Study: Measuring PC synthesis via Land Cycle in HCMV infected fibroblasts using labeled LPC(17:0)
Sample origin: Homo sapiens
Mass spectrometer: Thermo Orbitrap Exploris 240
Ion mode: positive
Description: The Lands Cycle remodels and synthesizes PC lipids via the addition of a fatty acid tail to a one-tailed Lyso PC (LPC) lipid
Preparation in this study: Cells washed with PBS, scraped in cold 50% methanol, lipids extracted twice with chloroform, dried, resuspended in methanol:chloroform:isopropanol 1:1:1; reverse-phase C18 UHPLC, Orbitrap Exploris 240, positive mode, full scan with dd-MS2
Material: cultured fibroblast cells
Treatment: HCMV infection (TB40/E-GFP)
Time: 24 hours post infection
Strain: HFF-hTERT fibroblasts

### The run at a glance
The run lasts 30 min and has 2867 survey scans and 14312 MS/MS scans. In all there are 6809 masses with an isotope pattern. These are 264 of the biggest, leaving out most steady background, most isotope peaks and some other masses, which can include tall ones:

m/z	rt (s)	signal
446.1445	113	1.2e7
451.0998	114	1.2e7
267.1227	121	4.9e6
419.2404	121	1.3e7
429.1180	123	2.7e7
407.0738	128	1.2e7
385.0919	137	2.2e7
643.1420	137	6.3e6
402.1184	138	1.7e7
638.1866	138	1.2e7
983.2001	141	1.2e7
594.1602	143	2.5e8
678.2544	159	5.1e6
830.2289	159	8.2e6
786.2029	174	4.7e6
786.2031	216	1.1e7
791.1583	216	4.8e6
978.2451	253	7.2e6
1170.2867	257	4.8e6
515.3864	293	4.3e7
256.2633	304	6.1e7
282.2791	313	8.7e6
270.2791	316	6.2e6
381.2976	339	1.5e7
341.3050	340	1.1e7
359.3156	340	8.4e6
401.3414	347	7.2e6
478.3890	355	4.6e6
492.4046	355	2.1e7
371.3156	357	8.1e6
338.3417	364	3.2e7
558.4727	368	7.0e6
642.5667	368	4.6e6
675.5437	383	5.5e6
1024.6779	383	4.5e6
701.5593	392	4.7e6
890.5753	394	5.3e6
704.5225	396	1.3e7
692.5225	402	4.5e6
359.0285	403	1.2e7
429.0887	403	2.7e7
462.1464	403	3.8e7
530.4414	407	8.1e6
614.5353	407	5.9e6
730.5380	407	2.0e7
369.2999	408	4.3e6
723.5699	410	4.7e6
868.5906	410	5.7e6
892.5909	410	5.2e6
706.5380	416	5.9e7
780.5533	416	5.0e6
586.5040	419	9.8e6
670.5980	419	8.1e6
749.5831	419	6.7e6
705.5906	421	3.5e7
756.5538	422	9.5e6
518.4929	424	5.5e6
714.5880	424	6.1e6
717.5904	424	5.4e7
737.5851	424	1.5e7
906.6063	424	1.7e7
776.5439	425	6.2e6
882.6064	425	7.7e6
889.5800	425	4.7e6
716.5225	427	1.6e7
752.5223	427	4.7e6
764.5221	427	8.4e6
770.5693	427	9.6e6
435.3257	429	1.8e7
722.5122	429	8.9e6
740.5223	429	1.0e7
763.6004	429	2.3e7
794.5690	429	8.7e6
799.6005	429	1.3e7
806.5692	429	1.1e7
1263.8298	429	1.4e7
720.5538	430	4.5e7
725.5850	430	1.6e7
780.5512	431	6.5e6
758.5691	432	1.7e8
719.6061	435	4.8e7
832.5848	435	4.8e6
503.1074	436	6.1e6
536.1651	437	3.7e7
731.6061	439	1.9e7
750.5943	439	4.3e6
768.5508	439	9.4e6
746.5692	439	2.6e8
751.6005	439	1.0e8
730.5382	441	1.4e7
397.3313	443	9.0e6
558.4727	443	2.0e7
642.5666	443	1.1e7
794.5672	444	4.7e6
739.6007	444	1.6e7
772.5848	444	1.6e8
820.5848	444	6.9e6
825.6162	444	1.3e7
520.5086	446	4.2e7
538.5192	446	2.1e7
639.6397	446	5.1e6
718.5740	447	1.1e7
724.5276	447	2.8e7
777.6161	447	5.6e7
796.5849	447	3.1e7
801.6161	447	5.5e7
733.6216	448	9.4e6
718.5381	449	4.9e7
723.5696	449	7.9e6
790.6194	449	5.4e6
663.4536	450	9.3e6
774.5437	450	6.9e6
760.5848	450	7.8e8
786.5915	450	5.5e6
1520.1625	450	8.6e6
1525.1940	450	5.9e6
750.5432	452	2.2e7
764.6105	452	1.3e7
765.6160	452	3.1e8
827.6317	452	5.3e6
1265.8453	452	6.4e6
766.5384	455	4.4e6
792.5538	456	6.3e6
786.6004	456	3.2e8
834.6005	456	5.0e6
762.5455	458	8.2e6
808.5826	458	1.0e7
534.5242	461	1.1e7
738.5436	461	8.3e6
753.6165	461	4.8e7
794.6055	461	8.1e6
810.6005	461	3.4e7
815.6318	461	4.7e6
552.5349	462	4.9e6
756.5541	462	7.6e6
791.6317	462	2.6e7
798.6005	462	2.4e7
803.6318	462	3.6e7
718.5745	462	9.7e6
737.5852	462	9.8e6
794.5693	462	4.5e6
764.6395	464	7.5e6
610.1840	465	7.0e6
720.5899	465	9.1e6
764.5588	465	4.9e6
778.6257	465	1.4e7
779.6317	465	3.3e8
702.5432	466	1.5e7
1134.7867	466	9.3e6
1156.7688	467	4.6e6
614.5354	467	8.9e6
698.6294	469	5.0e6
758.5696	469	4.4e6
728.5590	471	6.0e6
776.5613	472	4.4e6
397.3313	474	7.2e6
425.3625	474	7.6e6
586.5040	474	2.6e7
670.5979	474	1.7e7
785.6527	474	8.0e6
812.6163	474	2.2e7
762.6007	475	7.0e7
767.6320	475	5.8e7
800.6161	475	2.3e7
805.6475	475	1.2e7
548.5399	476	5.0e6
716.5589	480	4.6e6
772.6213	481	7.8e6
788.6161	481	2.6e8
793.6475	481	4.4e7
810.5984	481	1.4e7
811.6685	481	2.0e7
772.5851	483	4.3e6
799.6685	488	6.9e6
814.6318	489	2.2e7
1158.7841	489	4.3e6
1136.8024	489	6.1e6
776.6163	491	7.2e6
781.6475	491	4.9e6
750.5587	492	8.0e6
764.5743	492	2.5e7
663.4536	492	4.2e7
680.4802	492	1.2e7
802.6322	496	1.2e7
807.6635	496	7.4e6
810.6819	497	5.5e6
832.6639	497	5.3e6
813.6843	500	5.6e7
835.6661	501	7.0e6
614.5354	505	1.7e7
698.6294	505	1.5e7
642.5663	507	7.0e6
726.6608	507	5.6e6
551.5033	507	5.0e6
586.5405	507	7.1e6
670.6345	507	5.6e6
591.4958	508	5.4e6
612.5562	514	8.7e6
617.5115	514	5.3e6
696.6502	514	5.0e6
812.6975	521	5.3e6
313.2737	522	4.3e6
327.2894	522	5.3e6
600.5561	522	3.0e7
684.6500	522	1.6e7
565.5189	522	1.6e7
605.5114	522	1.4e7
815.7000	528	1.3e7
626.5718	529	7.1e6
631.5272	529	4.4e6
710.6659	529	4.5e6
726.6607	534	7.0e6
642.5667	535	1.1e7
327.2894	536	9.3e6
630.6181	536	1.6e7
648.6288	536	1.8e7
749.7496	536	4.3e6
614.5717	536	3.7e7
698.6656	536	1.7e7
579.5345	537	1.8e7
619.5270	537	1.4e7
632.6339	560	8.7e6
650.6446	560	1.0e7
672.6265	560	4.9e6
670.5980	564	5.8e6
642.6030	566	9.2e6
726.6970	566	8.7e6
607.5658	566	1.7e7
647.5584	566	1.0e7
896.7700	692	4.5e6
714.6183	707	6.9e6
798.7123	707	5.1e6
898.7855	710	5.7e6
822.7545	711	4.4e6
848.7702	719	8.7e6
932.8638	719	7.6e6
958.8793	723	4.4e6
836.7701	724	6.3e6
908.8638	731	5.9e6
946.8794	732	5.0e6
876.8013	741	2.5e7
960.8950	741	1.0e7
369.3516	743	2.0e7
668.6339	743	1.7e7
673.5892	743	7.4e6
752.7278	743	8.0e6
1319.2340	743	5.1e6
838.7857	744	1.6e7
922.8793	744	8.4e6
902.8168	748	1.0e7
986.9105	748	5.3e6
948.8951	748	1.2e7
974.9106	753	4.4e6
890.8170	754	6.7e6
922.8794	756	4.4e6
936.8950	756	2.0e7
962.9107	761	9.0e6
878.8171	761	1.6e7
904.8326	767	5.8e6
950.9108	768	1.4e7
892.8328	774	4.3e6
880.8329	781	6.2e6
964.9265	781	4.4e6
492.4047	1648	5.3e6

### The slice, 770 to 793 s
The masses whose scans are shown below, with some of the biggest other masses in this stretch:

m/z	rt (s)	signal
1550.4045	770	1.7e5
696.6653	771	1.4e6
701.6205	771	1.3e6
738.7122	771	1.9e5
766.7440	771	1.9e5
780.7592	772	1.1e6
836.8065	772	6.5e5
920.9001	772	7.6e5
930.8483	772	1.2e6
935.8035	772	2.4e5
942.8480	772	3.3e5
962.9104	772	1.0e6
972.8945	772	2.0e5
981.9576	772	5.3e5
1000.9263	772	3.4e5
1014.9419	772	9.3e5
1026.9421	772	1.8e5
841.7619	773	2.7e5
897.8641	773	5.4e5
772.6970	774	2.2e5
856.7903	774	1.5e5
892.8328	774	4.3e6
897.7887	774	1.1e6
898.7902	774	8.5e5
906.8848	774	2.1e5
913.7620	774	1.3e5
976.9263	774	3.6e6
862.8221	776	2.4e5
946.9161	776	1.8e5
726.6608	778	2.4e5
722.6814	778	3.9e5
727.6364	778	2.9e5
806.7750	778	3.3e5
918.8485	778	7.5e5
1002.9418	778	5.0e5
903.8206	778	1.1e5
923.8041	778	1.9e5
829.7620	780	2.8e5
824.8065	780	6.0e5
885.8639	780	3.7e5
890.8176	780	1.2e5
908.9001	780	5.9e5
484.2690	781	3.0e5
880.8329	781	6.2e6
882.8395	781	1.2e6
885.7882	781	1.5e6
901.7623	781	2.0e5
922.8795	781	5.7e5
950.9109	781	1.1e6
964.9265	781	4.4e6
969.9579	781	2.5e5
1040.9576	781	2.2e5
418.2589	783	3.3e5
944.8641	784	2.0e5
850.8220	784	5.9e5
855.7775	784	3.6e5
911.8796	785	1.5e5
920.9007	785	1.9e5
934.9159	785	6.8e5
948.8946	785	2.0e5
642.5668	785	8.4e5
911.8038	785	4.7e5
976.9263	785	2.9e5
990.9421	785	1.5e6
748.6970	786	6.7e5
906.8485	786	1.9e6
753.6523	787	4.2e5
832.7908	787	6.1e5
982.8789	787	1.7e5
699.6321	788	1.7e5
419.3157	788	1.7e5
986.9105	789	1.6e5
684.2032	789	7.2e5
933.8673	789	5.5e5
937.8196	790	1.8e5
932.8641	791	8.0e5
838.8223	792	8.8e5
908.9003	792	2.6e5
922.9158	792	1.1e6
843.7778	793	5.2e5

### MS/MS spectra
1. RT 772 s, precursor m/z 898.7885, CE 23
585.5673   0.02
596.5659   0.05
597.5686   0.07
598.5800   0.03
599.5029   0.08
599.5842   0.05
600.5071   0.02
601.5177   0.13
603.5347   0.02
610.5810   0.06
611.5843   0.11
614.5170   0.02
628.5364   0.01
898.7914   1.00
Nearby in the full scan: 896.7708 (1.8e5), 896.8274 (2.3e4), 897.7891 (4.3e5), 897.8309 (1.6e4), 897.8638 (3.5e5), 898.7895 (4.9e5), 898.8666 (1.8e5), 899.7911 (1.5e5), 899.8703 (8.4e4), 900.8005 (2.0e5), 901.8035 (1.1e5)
The ion is best explained as C57H104NO6+.
Peak formulas, by exact mass:
  898.7914 C57H104NO6+ precursor
  603.5347 C39H71O4+
  601.5177 C39H69O4+
  599.5029 C39H67O4+

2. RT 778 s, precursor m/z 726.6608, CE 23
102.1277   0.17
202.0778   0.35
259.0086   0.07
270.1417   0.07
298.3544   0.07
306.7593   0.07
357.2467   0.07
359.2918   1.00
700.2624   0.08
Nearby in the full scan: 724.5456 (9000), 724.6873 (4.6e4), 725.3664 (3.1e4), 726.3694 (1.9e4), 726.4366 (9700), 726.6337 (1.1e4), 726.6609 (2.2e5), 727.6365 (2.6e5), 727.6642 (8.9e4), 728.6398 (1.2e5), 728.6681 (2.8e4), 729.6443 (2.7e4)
Tentative composition C44H88NO6+.

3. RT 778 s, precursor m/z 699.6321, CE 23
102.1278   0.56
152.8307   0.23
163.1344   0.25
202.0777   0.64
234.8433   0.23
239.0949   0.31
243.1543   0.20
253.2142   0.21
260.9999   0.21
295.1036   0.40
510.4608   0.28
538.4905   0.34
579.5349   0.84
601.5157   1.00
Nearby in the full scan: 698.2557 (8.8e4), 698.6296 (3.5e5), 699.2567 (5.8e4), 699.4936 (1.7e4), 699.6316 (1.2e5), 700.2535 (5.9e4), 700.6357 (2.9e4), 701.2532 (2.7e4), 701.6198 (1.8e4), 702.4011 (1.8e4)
Ion formula C42H84NO6+; adduct and structure open. What was isolated is the M+1 isotope of that ion. The spectrum may be mixed.

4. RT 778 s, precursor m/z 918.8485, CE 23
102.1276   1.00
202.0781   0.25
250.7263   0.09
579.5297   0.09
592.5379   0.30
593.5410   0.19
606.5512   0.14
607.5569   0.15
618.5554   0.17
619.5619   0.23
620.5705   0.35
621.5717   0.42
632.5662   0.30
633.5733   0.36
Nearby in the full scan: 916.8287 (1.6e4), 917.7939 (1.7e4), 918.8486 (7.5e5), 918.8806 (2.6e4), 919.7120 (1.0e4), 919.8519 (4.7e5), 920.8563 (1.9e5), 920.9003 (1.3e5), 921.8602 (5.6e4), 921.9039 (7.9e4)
Ion formula C58H112NO6+; adduct and structure open.

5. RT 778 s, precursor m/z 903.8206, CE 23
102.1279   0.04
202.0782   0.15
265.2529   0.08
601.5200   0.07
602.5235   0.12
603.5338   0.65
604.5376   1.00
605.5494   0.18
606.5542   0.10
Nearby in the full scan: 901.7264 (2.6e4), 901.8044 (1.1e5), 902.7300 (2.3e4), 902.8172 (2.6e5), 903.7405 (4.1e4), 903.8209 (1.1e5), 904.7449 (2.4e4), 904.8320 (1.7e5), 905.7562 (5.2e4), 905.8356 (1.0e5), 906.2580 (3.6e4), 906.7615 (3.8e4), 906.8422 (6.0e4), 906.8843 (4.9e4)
Ion formula C57H108NO6+; adduct and structure open. What was isolated is the M+1 isotope of that ion.

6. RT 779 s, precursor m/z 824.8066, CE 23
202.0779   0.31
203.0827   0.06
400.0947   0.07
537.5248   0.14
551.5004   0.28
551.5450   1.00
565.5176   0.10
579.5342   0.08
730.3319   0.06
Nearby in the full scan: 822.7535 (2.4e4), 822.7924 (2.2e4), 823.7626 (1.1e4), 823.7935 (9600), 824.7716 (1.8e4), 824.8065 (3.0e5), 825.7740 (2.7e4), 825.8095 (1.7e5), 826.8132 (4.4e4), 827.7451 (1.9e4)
Ion formula C52H106NO5+; adduct and structure open.

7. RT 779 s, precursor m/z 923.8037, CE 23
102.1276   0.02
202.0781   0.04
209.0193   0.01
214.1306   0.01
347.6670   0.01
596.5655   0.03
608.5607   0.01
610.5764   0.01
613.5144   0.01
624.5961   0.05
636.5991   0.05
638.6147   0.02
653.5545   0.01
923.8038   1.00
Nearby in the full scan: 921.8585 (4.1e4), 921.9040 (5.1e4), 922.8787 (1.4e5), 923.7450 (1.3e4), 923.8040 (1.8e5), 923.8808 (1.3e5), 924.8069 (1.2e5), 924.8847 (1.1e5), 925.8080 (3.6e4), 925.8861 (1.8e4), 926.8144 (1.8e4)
Ion formula C58H108NaO6+; adduct and structure open. This ion alone may not settle the call.

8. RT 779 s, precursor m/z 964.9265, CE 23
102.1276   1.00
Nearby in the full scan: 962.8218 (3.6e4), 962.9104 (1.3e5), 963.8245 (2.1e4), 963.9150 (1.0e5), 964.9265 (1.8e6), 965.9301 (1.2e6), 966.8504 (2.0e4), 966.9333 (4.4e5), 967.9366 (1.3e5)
Tentative composition C61H122NO6+. Likely class: Glycerolipids.

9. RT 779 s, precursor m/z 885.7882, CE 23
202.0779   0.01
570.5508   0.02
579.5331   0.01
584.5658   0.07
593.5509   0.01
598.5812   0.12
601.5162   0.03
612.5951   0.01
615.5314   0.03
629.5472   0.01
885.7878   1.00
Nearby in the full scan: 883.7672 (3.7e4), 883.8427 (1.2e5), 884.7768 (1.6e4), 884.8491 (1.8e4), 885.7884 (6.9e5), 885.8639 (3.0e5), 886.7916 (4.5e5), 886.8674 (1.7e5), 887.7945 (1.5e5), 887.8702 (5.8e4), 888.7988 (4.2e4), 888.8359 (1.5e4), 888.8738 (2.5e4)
Ion formula C55H106NaO6+; adduct and structure open.

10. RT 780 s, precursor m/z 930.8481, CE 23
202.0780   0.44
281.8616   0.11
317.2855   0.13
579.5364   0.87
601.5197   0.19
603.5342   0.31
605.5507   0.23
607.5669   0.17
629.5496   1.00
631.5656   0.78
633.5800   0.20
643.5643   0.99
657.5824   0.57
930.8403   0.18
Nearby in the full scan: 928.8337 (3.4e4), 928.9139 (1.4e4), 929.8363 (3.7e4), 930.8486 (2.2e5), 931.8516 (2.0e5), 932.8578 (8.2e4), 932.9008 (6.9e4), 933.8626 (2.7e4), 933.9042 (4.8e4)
Ion formula C59H112NO6+; adduct and structure open. Likely class: Glycerolipids.
Peak formulas, by exact mass:
  930.8403 C59H112NO6+ precursor
  657.5824 C43H77O4+
  643.5643 C42H75O4+
  633.5800 C41H77O4+
  631.5656 C41H75O4+
  629.5496 C41H73O4+
  607.5669 C39H75O4+
  605.5507 C39H73O4+
  603.5342 C39H71O4+
  601.5197 C39H69O4+

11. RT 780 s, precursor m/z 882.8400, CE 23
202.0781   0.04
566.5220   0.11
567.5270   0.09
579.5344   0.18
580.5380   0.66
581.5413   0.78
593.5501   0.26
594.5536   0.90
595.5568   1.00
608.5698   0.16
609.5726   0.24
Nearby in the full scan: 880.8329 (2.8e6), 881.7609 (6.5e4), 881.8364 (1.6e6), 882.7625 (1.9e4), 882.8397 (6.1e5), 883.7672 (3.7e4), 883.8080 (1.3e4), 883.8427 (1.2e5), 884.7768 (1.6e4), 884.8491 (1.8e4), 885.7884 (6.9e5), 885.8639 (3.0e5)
Tentative composition C55H110NO6+. What was isolated is the M+2 isotope of that ion.

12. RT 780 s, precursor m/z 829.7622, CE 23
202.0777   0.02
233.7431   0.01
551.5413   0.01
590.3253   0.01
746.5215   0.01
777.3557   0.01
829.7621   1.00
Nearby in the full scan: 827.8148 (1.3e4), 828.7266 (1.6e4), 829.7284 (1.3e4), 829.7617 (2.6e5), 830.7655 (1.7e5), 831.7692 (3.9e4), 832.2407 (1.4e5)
Ion formula C52H102NaO5+; adduct and structure open. This ion alone may not settle the call.

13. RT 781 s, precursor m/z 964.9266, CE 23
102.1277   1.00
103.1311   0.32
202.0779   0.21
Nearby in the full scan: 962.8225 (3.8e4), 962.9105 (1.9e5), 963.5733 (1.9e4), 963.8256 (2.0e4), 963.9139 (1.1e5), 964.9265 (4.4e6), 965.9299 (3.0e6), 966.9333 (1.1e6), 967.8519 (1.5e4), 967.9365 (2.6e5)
Tentative composition C61H122NO6+. Likely class: Glycerolipids.

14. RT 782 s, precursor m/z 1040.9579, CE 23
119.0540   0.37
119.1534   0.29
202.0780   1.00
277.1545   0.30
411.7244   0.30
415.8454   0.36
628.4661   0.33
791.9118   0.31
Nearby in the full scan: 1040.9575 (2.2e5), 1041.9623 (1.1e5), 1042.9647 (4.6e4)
Tentative composition C67H126NO6+.

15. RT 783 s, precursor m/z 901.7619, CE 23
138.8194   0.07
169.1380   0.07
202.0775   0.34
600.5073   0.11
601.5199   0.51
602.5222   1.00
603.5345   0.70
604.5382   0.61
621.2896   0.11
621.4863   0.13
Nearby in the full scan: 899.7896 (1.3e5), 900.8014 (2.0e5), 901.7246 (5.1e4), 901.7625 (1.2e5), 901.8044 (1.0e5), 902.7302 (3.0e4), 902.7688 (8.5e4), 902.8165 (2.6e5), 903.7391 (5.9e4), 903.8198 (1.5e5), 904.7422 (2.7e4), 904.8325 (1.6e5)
Elutes with scan 9, and together they fit one molecule, C55H106O6, as [M+Na]+ there and [M+K]+ here. The ion is then C55H106KO6+.

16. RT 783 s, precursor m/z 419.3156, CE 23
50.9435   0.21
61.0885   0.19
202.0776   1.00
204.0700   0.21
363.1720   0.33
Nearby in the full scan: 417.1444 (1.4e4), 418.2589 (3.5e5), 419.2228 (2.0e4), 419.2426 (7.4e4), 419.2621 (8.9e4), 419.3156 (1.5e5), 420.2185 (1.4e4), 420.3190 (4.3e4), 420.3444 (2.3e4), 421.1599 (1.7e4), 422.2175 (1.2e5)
Tentative composition C26H43O4+. The spectrum may be mixed.

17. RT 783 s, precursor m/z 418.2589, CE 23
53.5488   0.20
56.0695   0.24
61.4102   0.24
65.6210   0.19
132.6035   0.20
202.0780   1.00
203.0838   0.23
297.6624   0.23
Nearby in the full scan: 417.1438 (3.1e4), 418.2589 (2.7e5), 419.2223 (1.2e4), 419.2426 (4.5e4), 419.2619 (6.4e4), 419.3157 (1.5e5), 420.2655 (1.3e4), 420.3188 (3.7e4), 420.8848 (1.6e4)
Tentative composition C24H36NO5+. This ion alone may not settle the call. Much of the strong signal is not assigned to this ion.

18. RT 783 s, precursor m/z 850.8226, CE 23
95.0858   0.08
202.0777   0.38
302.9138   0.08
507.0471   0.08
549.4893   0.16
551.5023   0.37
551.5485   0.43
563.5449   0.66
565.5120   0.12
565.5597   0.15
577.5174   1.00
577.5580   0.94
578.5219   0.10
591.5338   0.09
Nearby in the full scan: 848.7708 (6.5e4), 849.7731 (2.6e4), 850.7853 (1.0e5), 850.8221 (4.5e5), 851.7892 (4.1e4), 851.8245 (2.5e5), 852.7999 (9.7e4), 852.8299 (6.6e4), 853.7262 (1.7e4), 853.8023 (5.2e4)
Tentative composition C54H108NO5+.

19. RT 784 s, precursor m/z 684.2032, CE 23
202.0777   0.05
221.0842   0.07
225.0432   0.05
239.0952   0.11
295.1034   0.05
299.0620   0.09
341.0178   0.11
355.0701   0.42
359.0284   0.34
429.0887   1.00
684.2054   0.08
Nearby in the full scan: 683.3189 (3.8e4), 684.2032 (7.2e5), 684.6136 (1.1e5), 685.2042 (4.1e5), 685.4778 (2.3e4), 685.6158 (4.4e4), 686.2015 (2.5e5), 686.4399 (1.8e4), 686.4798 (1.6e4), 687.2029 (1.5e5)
Reads as siloxane background ion.

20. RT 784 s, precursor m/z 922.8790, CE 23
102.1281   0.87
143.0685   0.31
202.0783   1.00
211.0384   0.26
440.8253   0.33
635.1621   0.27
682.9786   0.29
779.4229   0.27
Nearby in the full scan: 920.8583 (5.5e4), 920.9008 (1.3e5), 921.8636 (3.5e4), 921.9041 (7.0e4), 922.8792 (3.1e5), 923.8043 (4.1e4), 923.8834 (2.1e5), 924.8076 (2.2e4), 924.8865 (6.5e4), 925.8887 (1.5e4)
Tentative composition C58H116NO6+.

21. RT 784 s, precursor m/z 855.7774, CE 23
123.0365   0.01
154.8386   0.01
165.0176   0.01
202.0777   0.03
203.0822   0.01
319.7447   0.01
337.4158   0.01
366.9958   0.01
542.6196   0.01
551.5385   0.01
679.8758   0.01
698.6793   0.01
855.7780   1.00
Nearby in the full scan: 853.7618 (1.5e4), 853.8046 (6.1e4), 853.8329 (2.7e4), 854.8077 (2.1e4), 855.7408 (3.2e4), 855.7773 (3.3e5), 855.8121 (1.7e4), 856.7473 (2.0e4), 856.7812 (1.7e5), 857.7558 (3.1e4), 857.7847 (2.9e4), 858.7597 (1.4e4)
Tentative composition C54H104NaO5+. This ion alone may not settle the call.

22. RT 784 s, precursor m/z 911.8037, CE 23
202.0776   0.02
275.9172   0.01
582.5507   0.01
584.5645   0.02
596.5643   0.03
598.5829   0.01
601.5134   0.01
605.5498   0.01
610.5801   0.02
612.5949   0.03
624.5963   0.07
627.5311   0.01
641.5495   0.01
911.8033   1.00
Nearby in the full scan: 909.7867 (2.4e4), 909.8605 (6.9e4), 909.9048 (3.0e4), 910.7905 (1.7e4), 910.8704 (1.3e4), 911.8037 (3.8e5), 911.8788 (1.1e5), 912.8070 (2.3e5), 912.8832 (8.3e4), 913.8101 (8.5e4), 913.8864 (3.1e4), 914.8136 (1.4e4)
Tentative composition C57H108NaO6+.

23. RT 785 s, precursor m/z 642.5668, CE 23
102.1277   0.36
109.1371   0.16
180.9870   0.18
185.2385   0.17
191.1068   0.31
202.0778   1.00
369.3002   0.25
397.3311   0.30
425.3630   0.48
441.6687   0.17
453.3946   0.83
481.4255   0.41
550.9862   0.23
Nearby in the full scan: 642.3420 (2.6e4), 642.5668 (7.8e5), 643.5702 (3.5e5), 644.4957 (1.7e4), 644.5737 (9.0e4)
Ion formula C38H76NO6+; adduct and structure open. Likely class: Glycerolipids.
Peak formulas, by exact mass:
  481.4255 C30H57O4+
  453.3946 C28H53O4+
  425.3630 C26H49O4+
  397.3311 C24H45O4+
  369.3002 C22H41O4+
  191.1068 C12H15O2+

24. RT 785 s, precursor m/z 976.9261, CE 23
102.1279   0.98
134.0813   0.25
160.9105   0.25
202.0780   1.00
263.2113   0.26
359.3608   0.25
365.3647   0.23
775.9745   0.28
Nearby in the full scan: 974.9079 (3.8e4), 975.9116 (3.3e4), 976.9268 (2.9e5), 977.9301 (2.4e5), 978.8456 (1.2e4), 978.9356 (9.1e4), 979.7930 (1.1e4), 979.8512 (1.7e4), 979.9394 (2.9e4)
Tentative composition C62H122NO6+.

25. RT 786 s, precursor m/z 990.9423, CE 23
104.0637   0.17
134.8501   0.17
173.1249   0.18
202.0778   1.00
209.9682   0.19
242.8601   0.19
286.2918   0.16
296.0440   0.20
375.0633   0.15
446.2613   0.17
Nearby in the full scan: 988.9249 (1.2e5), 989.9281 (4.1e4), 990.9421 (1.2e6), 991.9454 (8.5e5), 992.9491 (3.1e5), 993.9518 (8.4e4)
Tentative composition C63H124NO6+.

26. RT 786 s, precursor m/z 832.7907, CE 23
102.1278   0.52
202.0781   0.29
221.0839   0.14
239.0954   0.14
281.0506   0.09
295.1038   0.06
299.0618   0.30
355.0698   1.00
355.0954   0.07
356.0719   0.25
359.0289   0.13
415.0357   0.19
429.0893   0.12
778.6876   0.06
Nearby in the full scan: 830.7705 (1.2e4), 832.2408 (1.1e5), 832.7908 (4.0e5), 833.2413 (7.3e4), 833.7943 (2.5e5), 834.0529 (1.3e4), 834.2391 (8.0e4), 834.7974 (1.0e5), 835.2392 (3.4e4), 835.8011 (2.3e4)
Reads as siloxane background ion.

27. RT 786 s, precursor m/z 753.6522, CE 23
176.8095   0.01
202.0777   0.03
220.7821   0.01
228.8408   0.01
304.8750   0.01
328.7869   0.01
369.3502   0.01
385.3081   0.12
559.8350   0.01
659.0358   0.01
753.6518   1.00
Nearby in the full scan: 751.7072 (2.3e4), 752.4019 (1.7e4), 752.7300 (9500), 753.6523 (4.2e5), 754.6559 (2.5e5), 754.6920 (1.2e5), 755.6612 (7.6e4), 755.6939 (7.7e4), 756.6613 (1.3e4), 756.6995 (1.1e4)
A weak lead: CE 24:3, C51H86O2, [M+Na]+. This scan alone may not settle the call.
Peak formulas, by exact mass:
  753.6518 C51H86NaO2+ precursor
  385.3081 C24H42NaO2+

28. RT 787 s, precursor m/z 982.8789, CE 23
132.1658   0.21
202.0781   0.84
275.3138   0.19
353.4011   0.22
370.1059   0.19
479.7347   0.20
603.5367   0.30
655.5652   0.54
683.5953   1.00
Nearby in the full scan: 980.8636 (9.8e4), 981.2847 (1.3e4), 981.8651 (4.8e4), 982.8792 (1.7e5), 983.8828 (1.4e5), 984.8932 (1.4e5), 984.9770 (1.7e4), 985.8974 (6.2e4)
Tentative composition C63H116NO6+.
Peak formulas, by exact mass:
  683.5953 C45H79O4+
  655.5652 C43H75O4+

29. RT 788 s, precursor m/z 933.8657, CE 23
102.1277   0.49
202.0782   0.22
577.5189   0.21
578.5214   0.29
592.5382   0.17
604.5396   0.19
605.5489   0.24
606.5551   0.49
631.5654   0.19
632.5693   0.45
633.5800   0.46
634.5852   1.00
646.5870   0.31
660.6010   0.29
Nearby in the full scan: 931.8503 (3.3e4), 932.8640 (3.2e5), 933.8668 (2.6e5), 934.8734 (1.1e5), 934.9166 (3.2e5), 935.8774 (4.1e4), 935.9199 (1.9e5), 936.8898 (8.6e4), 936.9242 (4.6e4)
Ion formula C59H114NO6+; adduct and structure open. What was isolated is the M+1 isotope of that ion.

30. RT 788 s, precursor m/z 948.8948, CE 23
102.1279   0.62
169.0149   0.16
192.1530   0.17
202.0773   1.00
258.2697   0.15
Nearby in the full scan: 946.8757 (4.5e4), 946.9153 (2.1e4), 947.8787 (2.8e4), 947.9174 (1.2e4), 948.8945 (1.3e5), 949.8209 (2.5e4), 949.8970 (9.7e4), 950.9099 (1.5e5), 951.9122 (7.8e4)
Tentative composition C60H118NO6+.

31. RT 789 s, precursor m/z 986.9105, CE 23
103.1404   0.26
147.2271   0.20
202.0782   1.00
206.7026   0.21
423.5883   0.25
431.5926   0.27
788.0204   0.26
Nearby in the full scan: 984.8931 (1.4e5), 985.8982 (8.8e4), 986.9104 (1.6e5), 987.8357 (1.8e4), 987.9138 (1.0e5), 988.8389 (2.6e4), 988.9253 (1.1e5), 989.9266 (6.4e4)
Likely formula C63H116O6 ([M+NH4]+, ion C63H120NO6+). Much of the strong signal is not assigned to this ion.

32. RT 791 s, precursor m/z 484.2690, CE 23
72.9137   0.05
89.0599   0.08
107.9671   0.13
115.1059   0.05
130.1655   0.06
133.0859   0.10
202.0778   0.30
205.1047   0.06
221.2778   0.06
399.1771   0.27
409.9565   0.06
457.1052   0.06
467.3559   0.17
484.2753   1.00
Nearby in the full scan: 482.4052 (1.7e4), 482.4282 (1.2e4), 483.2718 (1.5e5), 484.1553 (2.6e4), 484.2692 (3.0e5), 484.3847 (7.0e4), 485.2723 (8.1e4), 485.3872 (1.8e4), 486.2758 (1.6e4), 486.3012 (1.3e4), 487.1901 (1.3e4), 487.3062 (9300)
No confident match or formula.

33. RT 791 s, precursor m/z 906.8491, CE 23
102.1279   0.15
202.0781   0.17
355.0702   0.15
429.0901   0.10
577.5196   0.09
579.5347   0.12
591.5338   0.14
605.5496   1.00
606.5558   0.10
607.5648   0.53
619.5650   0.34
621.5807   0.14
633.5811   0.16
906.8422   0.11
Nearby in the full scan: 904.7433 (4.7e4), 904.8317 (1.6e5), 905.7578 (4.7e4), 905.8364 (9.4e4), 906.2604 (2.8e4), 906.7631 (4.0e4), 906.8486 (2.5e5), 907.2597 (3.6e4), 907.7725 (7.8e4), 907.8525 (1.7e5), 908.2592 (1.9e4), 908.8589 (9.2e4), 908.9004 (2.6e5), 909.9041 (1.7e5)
Ion formula C57H112NO6+; adduct and structure open. Likely class: Glycerolipids.
Peak formulas, by exact mass:
  906.8422 C57H112NO6+ precursor
  633.5811 C41H77O4+
  621.5807 C40H77O4+
  619.5650 C40H75O4+
  607.5648 C39H75O4+
  605.5496 C39H73O4+
  591.5338 C38H71O4+
  579.5347 C37H71O4+
  577.5196 C37H69O4+

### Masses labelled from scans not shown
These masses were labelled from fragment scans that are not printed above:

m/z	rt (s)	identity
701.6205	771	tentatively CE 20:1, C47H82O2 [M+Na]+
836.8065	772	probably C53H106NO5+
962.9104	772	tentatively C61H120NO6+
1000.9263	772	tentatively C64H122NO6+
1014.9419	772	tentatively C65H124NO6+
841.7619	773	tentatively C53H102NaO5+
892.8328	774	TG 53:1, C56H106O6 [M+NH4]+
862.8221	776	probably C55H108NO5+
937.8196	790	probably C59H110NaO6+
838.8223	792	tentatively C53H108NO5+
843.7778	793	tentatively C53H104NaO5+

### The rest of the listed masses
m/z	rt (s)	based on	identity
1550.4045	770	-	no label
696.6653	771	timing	probably [M+NH4]+ of the molecule that gives 701.6205 (tentatively CE 20:1)
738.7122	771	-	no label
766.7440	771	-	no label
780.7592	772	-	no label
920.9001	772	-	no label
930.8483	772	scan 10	C59H112NO6+
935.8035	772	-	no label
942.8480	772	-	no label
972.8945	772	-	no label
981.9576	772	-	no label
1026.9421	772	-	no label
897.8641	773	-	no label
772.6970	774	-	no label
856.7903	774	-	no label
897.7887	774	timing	probably [M+Na]+ of the molecule that gives 892.8328 (TG 53:1)
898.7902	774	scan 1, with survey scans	probably an isotope peak of 897.7887, and not the ion that its scan alone suggests
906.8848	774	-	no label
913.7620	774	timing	probably [M+K]+ of the molecule that gives 892.8328 (TG 53:1)
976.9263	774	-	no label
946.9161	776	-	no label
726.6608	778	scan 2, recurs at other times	tentatively C44H88NO6+ (perhaps background, or a peak's tail)
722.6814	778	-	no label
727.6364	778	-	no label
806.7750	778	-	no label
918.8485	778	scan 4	probably C58H112NO6+
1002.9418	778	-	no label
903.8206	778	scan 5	perhaps an isotope peak of C57H108NO6+
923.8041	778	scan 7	probably C58H108NaO6+
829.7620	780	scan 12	probably C52H102NaO5+
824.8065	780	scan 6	probably C52H106NO5+
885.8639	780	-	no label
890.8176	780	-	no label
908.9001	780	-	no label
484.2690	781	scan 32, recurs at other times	no label (perhaps background, or a peak's tail)
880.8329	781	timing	probably [M+NH4]+ of the molecule that gives 885.7882 (C55H106O6)
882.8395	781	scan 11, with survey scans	probably an isotope peak of 880.8329
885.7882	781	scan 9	probably C55H106NaO6+, which with 880.8329 and 901.7623 fits [M+Na]+ of C55H106O6
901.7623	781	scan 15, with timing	probably [M+K]+ of the molecule that gives 885.7882 (C55H106O6)
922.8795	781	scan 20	tentatively C58H116NO6+
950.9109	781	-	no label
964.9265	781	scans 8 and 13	tentatively C61H122NO6+
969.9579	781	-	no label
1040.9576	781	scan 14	tentatively C67H126NO6+
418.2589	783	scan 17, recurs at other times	tentatively C24H36NO5+ (the spectrum may be mixed) (perhaps background, or a peak's tail)
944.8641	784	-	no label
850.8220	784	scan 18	tentatively C54H108NO5+
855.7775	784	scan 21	tentatively C54H104NaO5+
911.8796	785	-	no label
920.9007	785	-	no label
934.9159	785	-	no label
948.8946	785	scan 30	tentatively C60H118NO6+
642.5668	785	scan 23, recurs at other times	C38H76NO6+ (perhaps background, or a peak's tail)
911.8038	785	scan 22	tentatively C57H108NaO6+
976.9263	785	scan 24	tentatively C62H122NO6+
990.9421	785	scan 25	tentatively C63H124NO6+
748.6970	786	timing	probably [M+NH4]+ of the molecule that gives 753.6523 (tentatively CE 24:3)
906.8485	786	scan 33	C57H112NO6+
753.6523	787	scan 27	tentatively CE 24:3, C51H86O2 [M+Na]+
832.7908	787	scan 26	probably a siloxane background ion
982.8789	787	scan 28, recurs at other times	tentatively C63H116NO6+ (perhaps background, or a peak's tail)
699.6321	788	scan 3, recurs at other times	perhaps an isotope peak of C42H84NO6+ (perhaps background, or a peak's tail)
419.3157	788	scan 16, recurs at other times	tentatively C26H43O4+ (the spectrum may be mixed) (perhaps background, or a peak's tail)
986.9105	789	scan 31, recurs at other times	probably C63H116O6 [M+NH4]+ (the spectrum may be mixed) (perhaps background, or a peak's tail)
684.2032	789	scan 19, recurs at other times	probably a siloxane background ion (perhaps background, or a peak's tail)
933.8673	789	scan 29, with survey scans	probably an isotope peak of 932.8641
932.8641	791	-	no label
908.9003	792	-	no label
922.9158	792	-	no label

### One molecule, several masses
- At 771 s, 2 masses probably come from one molecule, tentatively CE 20:1 (C47H82O2): 701.6205 [M+Na]+ and 696.6653 [M+NH4]+.
- At 774 s, 3 masses probably come from one molecule, TG 53:1 (C56H106O6): 892.8328 [M+NH4]+, 897.7887 [M+Na]+ and 913.7620 [M+K]+.
- At 781 s, 3 masses probably come from one molecule, C55H106O6: 885.7882 [M+Na]+, 880.8329 [M+NH4]+ and 901.7623 [M+K]+.
- At 787 s, 2 masses probably come from one molecule, tentatively CE 24:3 (C51H86O2): 753.6523 [M+Na]+ and 748.6970 [M+NH4]+.